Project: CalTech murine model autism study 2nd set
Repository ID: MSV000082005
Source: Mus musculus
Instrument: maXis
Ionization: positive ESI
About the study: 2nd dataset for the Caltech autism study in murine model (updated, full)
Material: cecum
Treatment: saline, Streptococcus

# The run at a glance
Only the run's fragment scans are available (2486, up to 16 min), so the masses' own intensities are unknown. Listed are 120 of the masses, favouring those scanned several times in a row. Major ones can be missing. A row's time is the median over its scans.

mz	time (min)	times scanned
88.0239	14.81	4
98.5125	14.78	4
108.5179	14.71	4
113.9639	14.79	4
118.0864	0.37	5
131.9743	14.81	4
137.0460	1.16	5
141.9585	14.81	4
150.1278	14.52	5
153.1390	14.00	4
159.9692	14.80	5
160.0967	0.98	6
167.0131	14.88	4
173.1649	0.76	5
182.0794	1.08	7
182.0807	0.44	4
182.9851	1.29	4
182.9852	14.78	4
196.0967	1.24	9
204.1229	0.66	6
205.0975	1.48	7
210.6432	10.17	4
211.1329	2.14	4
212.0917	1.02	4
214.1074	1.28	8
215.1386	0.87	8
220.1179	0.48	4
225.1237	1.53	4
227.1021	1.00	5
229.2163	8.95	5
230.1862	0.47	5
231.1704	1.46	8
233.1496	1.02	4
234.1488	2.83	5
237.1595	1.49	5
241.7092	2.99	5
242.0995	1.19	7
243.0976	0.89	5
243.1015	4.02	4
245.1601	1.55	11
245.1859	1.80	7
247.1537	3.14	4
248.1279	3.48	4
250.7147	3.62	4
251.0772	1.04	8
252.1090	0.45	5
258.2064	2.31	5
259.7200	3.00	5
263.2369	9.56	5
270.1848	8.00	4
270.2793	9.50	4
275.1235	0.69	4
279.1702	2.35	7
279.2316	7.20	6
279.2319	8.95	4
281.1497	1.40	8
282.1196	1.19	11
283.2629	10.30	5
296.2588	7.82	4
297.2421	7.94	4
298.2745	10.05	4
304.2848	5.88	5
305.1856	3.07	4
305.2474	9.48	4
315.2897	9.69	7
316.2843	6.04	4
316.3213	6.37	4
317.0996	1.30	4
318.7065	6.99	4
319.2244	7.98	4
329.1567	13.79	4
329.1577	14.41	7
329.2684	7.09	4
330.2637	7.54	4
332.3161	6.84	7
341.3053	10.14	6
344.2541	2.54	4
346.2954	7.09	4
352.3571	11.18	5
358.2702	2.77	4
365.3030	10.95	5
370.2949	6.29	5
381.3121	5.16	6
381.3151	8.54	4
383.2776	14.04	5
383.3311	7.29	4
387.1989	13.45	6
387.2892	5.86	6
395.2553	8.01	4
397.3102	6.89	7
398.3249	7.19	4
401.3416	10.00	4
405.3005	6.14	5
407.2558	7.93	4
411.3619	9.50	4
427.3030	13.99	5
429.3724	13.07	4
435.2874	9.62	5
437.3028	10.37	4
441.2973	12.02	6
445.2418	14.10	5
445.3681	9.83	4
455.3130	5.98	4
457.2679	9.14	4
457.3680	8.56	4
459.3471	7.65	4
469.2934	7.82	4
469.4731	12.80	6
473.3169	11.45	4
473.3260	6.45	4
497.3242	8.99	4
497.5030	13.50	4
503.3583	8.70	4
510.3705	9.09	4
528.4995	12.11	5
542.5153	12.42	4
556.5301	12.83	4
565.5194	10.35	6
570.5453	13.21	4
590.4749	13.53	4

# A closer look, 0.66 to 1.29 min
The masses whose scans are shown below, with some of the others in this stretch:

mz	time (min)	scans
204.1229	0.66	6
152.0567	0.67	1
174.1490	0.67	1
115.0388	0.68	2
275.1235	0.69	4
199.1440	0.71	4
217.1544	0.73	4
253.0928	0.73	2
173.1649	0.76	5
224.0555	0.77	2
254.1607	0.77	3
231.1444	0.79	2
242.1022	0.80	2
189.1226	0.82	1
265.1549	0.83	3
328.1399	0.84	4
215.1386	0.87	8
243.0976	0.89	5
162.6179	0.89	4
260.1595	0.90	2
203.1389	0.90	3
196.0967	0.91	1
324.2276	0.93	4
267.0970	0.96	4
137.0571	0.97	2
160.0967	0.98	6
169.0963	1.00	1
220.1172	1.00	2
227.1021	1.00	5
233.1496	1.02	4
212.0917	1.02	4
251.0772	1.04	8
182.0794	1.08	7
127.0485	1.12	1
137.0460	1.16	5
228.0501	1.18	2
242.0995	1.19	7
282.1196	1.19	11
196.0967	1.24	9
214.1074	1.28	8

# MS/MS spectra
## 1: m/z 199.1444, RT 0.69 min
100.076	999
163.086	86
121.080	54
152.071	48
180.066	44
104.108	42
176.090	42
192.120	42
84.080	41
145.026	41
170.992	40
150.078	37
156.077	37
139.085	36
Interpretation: Best ion formula, uncertain: C10H19N2O2+.
Assigned peaks:
104.108 = C5H14NO+
100.076 = C5H10NO+
84.080 = C5H10N+

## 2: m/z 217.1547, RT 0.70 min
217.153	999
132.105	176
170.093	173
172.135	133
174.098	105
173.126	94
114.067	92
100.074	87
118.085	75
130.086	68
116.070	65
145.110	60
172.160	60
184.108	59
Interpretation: Best ion formula, uncertain: C10H21N2O3+. This scan alone may not settle the call.

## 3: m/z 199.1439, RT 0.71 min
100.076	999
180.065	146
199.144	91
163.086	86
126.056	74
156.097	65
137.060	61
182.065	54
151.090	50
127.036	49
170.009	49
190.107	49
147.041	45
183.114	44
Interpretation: Best ion formula, uncertain: C10H19N2O2+.
Assigned peaks:
199.144 = C10H19N2O2+ precursor
183.114 = C9H15N2O2+
126.056 = C6H8NO2+
100.076 = C5H10NO+

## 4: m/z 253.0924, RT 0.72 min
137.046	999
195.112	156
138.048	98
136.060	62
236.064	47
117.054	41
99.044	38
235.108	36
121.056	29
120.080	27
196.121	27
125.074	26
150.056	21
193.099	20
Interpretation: Tentatively Deoxyinosine, O=c1[nH]cnc2c1ncn2C1CC(O)C(CO)O1 or a related isomer (C10H12N4O4, [M+H]+).
Assigned peaks:
137.046 = C5H5N4O+
Chance of each structure for C10H12N4O4 [M+H]+:
16% Deoxyinosine, O=c1[nH]cnc2c1ncn2C1CC(O)C(CO)O1
84% none of these

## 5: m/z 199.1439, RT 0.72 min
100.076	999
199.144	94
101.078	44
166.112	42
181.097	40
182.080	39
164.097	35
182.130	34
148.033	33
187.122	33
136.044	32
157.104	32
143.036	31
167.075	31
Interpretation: Best ion formula, uncertain: C10H19N2O2+.
Assigned peaks:
199.144 = C10H19N2O2+ precursor
100.076 = C5H10NO+

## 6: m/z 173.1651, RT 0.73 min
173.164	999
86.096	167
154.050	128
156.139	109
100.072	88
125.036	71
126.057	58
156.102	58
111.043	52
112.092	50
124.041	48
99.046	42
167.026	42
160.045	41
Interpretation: Likely formula C9H20N2O ([M+H]+, ion C9H21N2O+).

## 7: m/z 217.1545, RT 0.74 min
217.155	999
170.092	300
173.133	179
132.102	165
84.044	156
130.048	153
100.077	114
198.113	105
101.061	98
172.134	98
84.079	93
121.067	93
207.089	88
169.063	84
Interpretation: Best ion formula, uncertain: C10H21N2O3+. This scan alone may not settle the call.

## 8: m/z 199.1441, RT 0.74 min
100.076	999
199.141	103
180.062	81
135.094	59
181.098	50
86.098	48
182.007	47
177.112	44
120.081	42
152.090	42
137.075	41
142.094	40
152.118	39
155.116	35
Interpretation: Best ion formula, uncertain: C10H19N2O2+.
Assigned peaks:
120.081 = C8H10N+
100.076 = C5H10NO+
86.098 = C5H12N+

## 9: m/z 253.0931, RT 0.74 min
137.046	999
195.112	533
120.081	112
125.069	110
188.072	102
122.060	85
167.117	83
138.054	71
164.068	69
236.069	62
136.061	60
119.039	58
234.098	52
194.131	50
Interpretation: Likely formula C10H12N4O4 ([M+H]+, ion C10H13N4O4+).
Assigned peaks:
236.069 = C10H10N3O4+
137.046 = C5H5N4O+
136.061 = C4H10NO4+
122.060 = C7H8NO+
120.081 = C8H10N+
Chance of each structure for C10H12N4O4 [M+H]+:
10% O=c1[nH]cnc2c1ncn2C1OC(CO)CC1O
90% none of these

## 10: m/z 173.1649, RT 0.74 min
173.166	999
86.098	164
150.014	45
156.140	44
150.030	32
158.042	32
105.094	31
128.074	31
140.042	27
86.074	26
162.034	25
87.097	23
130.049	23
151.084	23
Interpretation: Likely formula C9H20N2O ([M+H]+, ion C9H21N2O+).

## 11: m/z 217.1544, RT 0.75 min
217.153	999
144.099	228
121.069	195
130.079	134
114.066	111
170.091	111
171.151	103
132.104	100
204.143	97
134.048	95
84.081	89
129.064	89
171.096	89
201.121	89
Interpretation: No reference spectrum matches. Formula: undetermined. Low-mass fragments fit 84.081 C5H10N+. Often a marker: 84.081 (lysine or pipecolate immonium); isomers are possible.

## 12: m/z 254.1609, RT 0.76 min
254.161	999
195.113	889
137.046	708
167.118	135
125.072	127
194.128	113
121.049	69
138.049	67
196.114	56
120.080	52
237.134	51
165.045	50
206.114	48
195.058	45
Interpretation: Likely formula C11H19N5O2 ([M+H]+, ion C11H20N5O2+). Likely class: Carboxylic acids and derivatives.
Assigned peaks:
254.161 = C11H20N5O2+ precursor
237.134 = C11H17N4O2+
195.113 = C10H15N2O2+
194.128 = C10H16N3O+
167.118 = C9H15N2O+
137.046 = C5H5N4O+
125.072 = C6H9N2O+
Chance of each structure for C11H19N5O2 [M+H]+:
30% Verpacamide A, NC(N)=NCCCC1NC(=O)C2CCCN2C1=O
70% none of these

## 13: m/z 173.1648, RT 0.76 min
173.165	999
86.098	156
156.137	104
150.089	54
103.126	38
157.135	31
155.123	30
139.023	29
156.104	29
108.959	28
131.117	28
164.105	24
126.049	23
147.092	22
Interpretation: Likely formula C9H20N2O ([M+H]+, ion C9H21N2O+).

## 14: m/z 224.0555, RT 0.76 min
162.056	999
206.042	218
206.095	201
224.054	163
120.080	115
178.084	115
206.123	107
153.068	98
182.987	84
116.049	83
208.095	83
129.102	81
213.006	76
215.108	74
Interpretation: Likely formula C10H9NO5 ([M+H]+, ion C10H10NO5+).
Assigned peaks:
224.054 = C10H10NO5+ precursor
162.056 = C9H8NO2+
116.049 = C8H6N+

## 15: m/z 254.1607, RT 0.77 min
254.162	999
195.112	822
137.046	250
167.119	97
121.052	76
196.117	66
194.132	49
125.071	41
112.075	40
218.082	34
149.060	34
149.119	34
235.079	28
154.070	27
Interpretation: Likely formula C11H19N5O2 ([M+H]+, ion C11H20N5O2+). Likely class: Carboxylic acids and derivatives. This scan alone may not settle the call.
Assigned peaks:
254.162 = C11H20N5O2+ precursor
195.112 = C10H15N2O2+
167.119 = C9H15N2O+
137.046 = C5H5N4O+
125.071 = C6H9N2O+
121.052 = C5H5N4+
112.075 = C6H10NO+
Chance of each structure for C11H19N5O2 [M+H]+:
46% Verpacamide A, NC(N)=NCCCC1NC(=O)C2CCCN2C1=O
54% none of these

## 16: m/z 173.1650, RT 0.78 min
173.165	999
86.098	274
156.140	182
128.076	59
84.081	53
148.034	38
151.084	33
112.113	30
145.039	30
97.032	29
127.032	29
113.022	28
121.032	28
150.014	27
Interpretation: Likely formula C9H20N2O ([M+H]+, ion C9H21N2O+).

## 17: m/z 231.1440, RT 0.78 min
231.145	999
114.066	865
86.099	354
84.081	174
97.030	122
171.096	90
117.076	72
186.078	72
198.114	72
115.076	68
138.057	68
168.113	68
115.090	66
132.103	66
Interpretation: Best ion formula, uncertain: C9H19N4O3+. This spectrum alone may not be enough to confirm it.
Assigned peaks:
231.145 = C9H19N4O3+ precursor
168.113 = C8H14N3O+
132.103 = C6H14NO2+
115.076 = C6H11O2+
114.066 = C4H8N3O+
84.081 = C5H10N+
Chance of each structure for C9H18N4O3 [M+H]+:
21% CC(C)C(NC(=O)CN(C)C(=N)N)C(=O)O
4% CC(NC(=N)N)C(=O)NC(C(=O)O)C(C)C (in silico)
75% none of these

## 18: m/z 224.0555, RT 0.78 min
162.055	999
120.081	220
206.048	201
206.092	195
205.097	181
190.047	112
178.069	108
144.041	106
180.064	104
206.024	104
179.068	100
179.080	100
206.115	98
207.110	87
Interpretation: Likely formula C10H9NO5 ([M+H]+, ion C10H10NO5+).
Assigned peaks:
162.055 = C9H8NO2+

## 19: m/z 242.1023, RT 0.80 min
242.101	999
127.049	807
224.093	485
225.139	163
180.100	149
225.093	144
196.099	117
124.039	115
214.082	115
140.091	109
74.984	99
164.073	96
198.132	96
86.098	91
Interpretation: Best ion formula, uncertain: C9H17NNaO5+. Another ion of the same compound would help confirm this.

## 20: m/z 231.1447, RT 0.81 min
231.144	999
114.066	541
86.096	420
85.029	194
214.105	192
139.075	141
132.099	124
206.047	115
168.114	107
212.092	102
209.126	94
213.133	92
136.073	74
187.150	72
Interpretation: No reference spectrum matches. Ranked ion formulas (unconfirmed): C9H19N4O3+ 0.55. Top candidate: [M+H]+ of C9H18N4O3. Under C9H19N4O3+: assigned ions: 168.114 C8H14N3O+, 114.066 C4H8N3O+, 86.096 C5H12N+, 85.029 C4H5O2+. Neutral losses: H2O to 213.133.

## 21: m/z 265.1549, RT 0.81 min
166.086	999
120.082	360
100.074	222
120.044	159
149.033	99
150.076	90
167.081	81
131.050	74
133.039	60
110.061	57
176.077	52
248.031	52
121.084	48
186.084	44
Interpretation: Likely formula C14H20N2O3 ([M+H]+, ion C14H21N2O3+). Likely class: Carboxylic acids and derivatives.
Assigned peaks:
167.081 = C8H11N2O2+
166.086 = C9H12NO2+
133.039 = C7H5N2O+
131.050 = C9H7O+
120.082 = C8H10N+
120.044 = C7H6NO+
110.061 = C6H8NO+
Chance of each structure for C14H20N2O3 [M+H]+:
32% 2-(5-aminopentanoylamino)-3-phenylpropanoic acid, NCCCCC(=O)NC(Cc1ccccc1)C(=O)O
3% 2-(4-aminopentanoylamino)-3-phenylpropanoic acid, CC(N)CCC(=O)NC(Cc1ccccc1)C(=O)O
65% none of these

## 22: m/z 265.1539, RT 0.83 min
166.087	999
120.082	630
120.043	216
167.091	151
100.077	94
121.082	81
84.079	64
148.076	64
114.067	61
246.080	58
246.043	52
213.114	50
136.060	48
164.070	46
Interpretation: Tentatively 2-(5-aminopentanoylamino)-3-phenylpropanoic acid, NCCCCC(=O)NC(Cc1ccccc1)C(=O)O or a related isomer (C14H20N2O3, [M+H]+). Likely class: Carboxylic acids and derivatives.
Assigned peaks:
166.087 = C9H12NO2+
164.070 = C9H10NO2+
148.076 = C9H10NO+
120.082 = C8H10N+
100.077 = C5H10NO+
Chance of each structure for C14H20N2O3 [M+H]+:
23% 2-(5-aminopentanoylamino)-3-phenylpropanoic acid, NCCCCC(=O)NC(Cc1ccccc1)C(=O)O
11% 2-(4-aminopentanoylamino)-3-phenylpropanoic acid, CC(N)CCC(=O)NC(Cc1ccccc1)C(=O)O
4% 2-[(4-amino-2-methylbutanoyl)amino]-3-phenylpropanoic acid, CC(CCN)C(=O)NC(Cc1ccccc1)C(=O)O
62% none of these

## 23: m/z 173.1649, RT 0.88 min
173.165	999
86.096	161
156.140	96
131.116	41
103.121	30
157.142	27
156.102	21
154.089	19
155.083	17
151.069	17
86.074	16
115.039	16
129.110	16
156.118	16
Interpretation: Likely formula C9H20N2O ([M+H]+, ion C9H21N2O+).
Assigned peaks:
173.165 = C9H21N2O+ precursor
156.140 = C9H18NO+
86.096 = C5H12N+

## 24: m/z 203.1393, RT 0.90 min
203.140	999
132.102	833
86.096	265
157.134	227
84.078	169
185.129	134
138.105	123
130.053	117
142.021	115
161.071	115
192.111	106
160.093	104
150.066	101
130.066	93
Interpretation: Likely formula C9H18N2O3 ([M+H]+, ion C9H19N2O3+). Likely class: Carboxylic acids and derivatives.
Assigned peaks:
203.140 = C9H19N2O3+ precursor
185.129 = C9H17N2O2+
157.134 = C8H17N2O+
132.102 = C6H14NO2+
86.096 = C5H12N+
Chance of each structure for C9H18N2O3 [M+H]+:
25% Ala-Leu, CC(C)CC(NC(=O)C(C)N)C(=O)O
13% Ala-Ile, CCC(C)C(NC(=O)C(C)N)C(=O)O
62% none of these

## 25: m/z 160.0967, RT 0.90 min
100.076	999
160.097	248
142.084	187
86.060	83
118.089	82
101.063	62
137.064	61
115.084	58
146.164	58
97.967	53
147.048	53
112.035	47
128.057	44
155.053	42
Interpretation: Likely formula C7H13NO3 ([M+H]+, ion C7H14NO3+).
Assigned peaks:
160.097 = C7H14NO3+ precursor
100.076 = C5H10NO+
86.060 = C4H8NO+
Chance of each structure for C7H13NO3 [M+H]+:
25% C2:0 N-Acyl 5-aminovaleric acid, CC(=O)NCCCCC(=O)O
75% none of these

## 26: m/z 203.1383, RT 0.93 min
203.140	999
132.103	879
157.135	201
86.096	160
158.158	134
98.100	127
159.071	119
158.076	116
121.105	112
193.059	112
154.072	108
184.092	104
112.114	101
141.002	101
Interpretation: Likely formula C9H18N2O3 ([M+H]+, ion C9H19N2O3+).

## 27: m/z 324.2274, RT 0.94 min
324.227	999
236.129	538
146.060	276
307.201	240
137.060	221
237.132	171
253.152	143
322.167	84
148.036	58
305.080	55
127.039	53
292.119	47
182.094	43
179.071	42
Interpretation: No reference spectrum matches. Ranked ion formulas (unconfirmed): C17H30N3O3+ 0.74. Top candidate: [M+H]+ of C17H29N3O3. Under C17H30N3O3+: assigned ions: 307.201 C17H27N2O3+, 236.129 C13H18NO3+, 179.071 C10H11O3+, 146.060 C9H8NO+, 137.060 C8H9O2+, 127.039 C6H7O3+. Neutral losses: NH3 to 307.201.

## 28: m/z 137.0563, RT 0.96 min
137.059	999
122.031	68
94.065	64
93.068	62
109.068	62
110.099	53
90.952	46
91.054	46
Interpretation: Best ion formula, uncertain: C6H10NaO2+. This scan alone may not settle the call.

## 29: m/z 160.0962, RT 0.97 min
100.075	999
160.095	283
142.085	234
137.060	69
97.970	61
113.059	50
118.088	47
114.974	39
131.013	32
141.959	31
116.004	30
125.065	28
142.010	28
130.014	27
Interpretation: Likely formula C7H13NO3 ([M+H]+, ion C7H14NO3+). This scan alone may not settle the call.
Assigned peaks:
118.088 = C5H12NO2+
113.059 = C6H9O2+
100.075 = C5H10NO+
Chance of each structure for C7H13NO3 [M+H]+:
20% C2:0 N-Acyl 5-aminovaleric acid, CC(=O)NCCCCC(=O)O
80% none of these

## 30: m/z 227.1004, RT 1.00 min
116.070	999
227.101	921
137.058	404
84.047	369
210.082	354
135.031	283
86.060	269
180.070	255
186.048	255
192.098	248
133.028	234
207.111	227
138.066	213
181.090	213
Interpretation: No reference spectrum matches. Formula: undetermined. Low-mass fragments fit 116.070 C5H10NO2+, 86.060 C4H8NO+.

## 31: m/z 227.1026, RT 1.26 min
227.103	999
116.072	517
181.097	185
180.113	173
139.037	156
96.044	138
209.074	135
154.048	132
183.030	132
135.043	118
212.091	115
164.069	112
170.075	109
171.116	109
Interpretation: Likely formula C10H14N2O4 ([M+H]+, ion C10H15N2O4+).

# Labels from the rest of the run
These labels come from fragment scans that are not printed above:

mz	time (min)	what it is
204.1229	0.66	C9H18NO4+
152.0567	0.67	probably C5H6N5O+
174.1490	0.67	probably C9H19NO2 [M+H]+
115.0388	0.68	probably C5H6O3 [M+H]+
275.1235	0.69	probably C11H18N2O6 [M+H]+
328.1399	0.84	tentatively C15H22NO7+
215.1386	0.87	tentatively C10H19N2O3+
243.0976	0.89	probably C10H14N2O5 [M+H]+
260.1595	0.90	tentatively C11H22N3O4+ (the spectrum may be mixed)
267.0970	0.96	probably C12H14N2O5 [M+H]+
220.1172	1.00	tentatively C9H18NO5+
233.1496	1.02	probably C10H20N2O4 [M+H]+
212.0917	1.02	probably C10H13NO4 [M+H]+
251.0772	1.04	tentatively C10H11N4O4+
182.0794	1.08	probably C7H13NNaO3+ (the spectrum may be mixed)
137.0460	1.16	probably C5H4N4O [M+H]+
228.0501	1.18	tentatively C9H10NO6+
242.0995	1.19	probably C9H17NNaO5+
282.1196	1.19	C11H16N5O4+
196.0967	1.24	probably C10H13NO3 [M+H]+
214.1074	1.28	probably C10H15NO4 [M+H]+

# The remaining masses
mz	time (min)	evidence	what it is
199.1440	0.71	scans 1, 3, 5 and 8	tentatively C10H19N2O2+
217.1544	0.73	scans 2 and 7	tentatively C10H21N2O3+
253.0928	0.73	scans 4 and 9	tentatively Deoxyinosine or an isomer, C10H12N4O4 [M+H]+
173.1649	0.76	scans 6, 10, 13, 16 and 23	probably C9H20N2O [M+H]+
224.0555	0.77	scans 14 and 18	probably C10H9NO5 [M+H]+
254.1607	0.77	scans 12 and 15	probably C11H19N5O2 [M+H]+
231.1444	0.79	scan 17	tentatively C9H19N4O3+
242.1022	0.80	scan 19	tentatively C9H17NNaO5+
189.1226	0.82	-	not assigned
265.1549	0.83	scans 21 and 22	tentatively 2-(5-aminopentanoylamino)-3-phenylpropanoic acid or an isomer, C14H20N2O3 [M+H]+
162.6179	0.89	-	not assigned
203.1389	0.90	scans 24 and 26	probably C9H18N2O3 [M+H]+
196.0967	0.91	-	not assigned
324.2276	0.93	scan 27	not assigned
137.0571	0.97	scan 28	tentatively C6H10NaO2+
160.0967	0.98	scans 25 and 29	probably C7H13NO3 [M+H]+
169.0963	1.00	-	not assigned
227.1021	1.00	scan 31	probably C10H14N2O4 [M+H]+
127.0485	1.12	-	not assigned